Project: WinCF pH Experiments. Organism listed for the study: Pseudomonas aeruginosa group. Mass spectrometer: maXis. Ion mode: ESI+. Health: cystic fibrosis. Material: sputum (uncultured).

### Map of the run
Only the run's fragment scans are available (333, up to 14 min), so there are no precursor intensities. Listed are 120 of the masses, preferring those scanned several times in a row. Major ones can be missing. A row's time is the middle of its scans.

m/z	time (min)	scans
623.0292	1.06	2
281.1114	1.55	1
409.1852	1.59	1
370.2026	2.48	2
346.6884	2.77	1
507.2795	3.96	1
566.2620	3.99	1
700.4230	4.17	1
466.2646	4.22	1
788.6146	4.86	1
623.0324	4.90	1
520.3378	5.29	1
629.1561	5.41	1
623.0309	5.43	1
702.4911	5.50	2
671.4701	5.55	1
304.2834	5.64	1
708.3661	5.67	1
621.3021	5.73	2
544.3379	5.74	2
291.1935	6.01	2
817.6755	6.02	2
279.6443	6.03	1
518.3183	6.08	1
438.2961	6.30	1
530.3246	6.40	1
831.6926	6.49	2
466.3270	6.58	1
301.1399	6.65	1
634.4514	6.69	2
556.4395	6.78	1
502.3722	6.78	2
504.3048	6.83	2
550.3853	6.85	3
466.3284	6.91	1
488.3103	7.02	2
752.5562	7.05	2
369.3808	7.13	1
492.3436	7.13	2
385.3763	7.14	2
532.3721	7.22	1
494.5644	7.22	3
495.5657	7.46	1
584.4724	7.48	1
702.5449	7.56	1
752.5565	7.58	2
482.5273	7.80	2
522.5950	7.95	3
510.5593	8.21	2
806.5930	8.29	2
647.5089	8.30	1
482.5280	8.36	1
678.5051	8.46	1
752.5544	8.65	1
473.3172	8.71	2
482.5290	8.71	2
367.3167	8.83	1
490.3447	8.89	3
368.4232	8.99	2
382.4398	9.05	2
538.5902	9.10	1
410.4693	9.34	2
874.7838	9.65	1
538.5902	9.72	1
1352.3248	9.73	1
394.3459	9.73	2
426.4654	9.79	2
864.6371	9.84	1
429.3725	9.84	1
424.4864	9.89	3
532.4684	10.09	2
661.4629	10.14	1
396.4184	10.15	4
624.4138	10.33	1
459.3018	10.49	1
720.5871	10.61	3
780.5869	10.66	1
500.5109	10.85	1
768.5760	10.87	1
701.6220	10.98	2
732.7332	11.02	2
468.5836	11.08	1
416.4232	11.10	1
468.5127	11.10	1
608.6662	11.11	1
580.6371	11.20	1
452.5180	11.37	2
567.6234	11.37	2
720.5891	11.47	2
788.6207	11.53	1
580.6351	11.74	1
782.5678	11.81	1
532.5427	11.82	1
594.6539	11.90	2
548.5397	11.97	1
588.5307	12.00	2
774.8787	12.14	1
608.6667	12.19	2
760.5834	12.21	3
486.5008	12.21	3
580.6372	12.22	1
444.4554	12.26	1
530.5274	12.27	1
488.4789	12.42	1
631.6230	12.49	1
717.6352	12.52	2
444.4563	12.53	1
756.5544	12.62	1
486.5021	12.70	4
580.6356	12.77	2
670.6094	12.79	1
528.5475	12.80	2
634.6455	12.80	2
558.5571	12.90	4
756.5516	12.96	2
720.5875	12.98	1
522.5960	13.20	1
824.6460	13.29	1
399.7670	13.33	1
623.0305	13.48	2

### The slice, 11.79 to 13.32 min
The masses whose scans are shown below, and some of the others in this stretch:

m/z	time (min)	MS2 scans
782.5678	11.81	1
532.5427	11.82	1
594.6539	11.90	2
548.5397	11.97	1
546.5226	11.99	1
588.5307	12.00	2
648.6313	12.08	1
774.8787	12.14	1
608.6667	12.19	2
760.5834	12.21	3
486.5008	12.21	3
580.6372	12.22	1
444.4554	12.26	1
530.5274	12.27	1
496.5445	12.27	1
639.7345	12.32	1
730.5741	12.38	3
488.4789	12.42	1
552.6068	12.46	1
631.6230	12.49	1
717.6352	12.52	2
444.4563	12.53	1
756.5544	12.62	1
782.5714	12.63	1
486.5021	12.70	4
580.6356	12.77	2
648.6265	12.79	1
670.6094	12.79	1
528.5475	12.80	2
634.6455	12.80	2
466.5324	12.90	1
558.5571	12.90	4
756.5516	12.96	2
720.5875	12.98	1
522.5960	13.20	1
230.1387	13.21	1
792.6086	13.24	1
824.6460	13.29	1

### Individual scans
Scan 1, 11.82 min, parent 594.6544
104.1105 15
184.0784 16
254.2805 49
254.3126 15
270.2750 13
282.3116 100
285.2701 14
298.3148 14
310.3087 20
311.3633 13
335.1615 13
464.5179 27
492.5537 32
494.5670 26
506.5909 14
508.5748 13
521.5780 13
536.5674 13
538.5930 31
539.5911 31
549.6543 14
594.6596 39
Neutral losses: C4H8 to 538.5930. Assigned product ions: 538.5930 C36H76NO+, 494.5670 C34H72N+, 464.5179 C32H66N+. Tentative composition C40H84NO+. Some main peaks are unassigned, so the spectrum may be mixed.

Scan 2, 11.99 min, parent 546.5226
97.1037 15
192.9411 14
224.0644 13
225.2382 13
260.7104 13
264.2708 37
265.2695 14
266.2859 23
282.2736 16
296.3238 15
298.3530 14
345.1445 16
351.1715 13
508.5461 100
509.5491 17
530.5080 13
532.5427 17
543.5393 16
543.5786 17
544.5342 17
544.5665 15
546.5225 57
Lipid: Cer 18:1;O2/18:1 (C36H69NO3, [M+H-H2O]+). Double-bond positions are not determined.

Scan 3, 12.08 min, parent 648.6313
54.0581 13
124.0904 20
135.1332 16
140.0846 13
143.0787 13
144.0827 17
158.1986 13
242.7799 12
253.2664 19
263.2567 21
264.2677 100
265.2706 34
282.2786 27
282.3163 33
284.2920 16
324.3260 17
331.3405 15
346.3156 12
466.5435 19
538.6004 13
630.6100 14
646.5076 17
Peaks explained: 324.3260 C21H42NO+, 282.3163 C19H40N+, 282.2786 C18H36NO+, 264.2677 C18H34N+. The fragments point to ceramide: Cer 18:1;O2/24:1, C42H81NO3, [M+H]+. Double-bond positions are not determined.

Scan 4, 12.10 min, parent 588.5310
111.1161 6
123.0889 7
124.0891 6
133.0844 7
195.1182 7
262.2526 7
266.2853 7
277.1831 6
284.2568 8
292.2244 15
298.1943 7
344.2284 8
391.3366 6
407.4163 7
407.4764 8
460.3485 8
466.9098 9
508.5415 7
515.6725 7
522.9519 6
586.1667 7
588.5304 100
Composition C36H71NNaO3+; not identified further. Another ion of the same compound would help confirm this.

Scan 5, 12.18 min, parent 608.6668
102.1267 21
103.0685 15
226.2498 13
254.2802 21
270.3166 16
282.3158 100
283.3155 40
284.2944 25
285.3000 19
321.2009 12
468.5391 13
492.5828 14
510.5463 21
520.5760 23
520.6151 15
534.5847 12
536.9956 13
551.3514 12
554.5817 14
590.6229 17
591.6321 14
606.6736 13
Tentative composition C41H86NO+. A better scan would help confirm this. Some main peaks are unassigned, so the spectrum may be mixed.

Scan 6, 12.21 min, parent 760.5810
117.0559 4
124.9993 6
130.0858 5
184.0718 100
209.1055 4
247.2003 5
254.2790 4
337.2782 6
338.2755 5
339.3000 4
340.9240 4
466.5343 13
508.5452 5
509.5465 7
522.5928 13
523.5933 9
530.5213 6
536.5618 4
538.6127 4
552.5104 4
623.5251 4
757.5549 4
phosphatidylcholine; PC 34:1; C42H82NO8P; [M+H]+.

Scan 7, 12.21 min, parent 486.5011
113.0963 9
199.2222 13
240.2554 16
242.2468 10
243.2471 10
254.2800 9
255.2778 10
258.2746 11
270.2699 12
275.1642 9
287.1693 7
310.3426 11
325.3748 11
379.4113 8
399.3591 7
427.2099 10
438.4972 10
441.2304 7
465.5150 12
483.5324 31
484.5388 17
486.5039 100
Neutral losses: CH4S to 438.4972. Low-mass fragments fit 113.0963 C7H13O+. Formula: undetermined. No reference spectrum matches.

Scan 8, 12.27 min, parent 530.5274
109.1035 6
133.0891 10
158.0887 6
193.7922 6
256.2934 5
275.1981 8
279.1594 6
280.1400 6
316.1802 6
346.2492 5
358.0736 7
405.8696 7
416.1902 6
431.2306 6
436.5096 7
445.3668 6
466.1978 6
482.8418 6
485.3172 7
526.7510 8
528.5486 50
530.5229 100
Tentative composition C34H69NNaO+. Another ion of the same compound would help confirm this.

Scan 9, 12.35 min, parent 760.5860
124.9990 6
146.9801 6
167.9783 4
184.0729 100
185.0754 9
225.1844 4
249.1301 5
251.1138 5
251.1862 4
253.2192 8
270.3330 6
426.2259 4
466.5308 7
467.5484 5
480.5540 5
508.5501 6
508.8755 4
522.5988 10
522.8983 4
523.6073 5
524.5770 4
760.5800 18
Peaks explained: 524.5770 C35H74NO+, 522.5988 C36H76N+, 251.1862 C12H27O5+, 225.1844 C14H25O2+, 124.9990 C2H6O4P+. Probably PC 34:1, C42H82NO8P, as [M+H]+. (p = 0.74)

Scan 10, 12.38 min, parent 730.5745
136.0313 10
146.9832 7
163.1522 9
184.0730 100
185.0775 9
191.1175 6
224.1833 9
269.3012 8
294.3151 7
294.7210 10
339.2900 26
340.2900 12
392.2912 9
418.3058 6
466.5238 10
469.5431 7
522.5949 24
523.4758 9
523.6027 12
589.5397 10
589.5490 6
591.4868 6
Assigned product ions: 522.5949 C36H76N+, 418.3058 C22H45NO4P+, 392.2912 C20H43NO4P+, 339.2900 C21H39O3+, 294.3151 C20H40N+, 146.9832 C4H4O4P+. Tentative composition C41H81NO7P+. (p = 0.81) Likely class: Glycerophospholipids.

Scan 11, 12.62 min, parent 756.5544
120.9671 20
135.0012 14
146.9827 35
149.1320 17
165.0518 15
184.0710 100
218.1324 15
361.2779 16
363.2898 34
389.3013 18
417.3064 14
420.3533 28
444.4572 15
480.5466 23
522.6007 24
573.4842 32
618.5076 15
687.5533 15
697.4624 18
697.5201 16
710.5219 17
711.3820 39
Fragment formulas: 573.4842 C37H65O4+, 363.2898 C23H39O3+. Tentative composition C42H79NO8P+.

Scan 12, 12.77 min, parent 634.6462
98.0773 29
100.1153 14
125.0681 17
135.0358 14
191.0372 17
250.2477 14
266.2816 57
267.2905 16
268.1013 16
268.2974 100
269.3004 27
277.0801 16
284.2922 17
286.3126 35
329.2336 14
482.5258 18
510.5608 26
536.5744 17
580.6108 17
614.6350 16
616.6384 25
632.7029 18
Tentative composition C42H84NO2+. The call may need more than this one scan.

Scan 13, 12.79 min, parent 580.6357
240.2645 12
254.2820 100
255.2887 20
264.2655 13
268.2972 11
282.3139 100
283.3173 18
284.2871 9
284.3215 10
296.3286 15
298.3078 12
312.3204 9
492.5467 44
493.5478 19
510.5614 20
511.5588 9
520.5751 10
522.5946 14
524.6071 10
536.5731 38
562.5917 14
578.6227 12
Tentative composition C39H82NO+. A better scan would help confirm this.

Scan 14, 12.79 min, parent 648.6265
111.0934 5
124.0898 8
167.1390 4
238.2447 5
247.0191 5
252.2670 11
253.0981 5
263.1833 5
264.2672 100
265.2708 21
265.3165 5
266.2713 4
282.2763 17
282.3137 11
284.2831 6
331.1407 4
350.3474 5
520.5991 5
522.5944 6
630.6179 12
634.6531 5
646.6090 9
Fragments: 630.6179 C42H80NO2+, 282.3137 C19H40N+, 264.2672 C18H34N+, 252.2670 C17H34N+. The fragments point to ceramide: Cer 18:1;O2/24:1, C42H81NO3, [M+H]+. Double-bond positions are not determined.

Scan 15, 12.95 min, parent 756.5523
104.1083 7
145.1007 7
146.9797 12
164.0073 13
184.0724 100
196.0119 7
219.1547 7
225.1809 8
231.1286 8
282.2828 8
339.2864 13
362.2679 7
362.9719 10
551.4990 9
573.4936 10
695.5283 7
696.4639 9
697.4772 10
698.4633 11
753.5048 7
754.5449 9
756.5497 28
Neutral losses: C3H9N to 697.4772. Assigned product ions: 697.4772 C39H70O8P+, 362.2679 C22H36NO3+, 145.1007 C11H13+. Ion C42H79NO8P+, likely [M+H]+ of C42H78NO8P; structure open. (p = 0.74) Likely class: Glycerophospholipids.

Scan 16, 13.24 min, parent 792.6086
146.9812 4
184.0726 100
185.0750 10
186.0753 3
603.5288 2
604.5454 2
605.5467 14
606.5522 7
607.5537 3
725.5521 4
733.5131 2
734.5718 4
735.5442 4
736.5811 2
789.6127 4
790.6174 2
A weak lead: PS O-37:0, C43H86NO9P, [M+H]+. (p = 0.53)

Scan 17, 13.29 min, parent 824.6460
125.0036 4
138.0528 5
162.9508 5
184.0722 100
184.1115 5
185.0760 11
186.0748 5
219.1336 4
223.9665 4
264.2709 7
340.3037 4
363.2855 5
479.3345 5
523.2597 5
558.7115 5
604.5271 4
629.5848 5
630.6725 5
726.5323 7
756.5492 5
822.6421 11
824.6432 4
Tentative composition C46H92NNaO7P+. Another ion of the same compound would help confirm this. (p = 0.68)

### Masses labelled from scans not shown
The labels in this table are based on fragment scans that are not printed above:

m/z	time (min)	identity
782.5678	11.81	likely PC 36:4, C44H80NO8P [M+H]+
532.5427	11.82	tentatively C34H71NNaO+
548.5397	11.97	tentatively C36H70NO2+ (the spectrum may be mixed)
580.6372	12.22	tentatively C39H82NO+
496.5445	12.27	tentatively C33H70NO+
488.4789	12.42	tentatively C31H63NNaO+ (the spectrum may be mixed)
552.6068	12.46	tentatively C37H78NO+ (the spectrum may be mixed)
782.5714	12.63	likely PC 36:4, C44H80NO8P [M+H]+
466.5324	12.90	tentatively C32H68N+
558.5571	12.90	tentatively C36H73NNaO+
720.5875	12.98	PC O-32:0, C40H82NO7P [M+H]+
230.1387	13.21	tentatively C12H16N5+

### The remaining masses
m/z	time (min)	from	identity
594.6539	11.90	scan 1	tentatively C40H84NO+ (the spectrum may be mixed)
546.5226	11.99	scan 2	Cer 18:1;O2/18:1, C36H69NO3 [M+H-H2O]+
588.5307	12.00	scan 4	probably C36H71NNaO3+
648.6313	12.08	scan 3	Cer 18:1;O2/24:1, C42H81NO3 [M+H]+
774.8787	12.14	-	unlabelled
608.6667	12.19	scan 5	tentatively C41H86NO+ (the spectrum may be mixed)
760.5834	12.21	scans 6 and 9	PC 34:1, C42H82NO8P [M+H]+
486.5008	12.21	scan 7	unlabelled
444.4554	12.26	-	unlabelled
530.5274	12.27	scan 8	tentatively C34H69NNaO+
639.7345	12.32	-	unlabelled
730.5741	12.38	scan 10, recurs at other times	tentatively C41H81NO7P+ (perhaps background, or a peak's tail)
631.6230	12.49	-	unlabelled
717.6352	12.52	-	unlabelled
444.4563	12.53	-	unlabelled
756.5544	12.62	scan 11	tentatively C42H79NO8P+
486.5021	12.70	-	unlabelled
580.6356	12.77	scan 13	tentatively C39H82NO+
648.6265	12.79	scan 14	Cer 18:1;O2/24:1, C42H81NO3 [M+H]+
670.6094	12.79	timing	probably [M+Na]+ of the molecule that gives 648.6265 (Cer 18:1;O2/24:1)
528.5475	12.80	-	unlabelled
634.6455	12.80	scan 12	tentatively C42H84NO2+
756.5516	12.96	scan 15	probably C42H78NO8P [M+H]+
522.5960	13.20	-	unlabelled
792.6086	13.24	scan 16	tentatively PS O-37:0, C43H86NO9P [M+H]+
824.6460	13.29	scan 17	tentatively C46H92NNaO7P+

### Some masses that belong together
- At 12.79 min, 2 masses probably come from one molecule, Cer 18:1;O2/24:1 (C42H81NO3): 648.6265 [M+H]+ and 670.6094 [M+Na]+.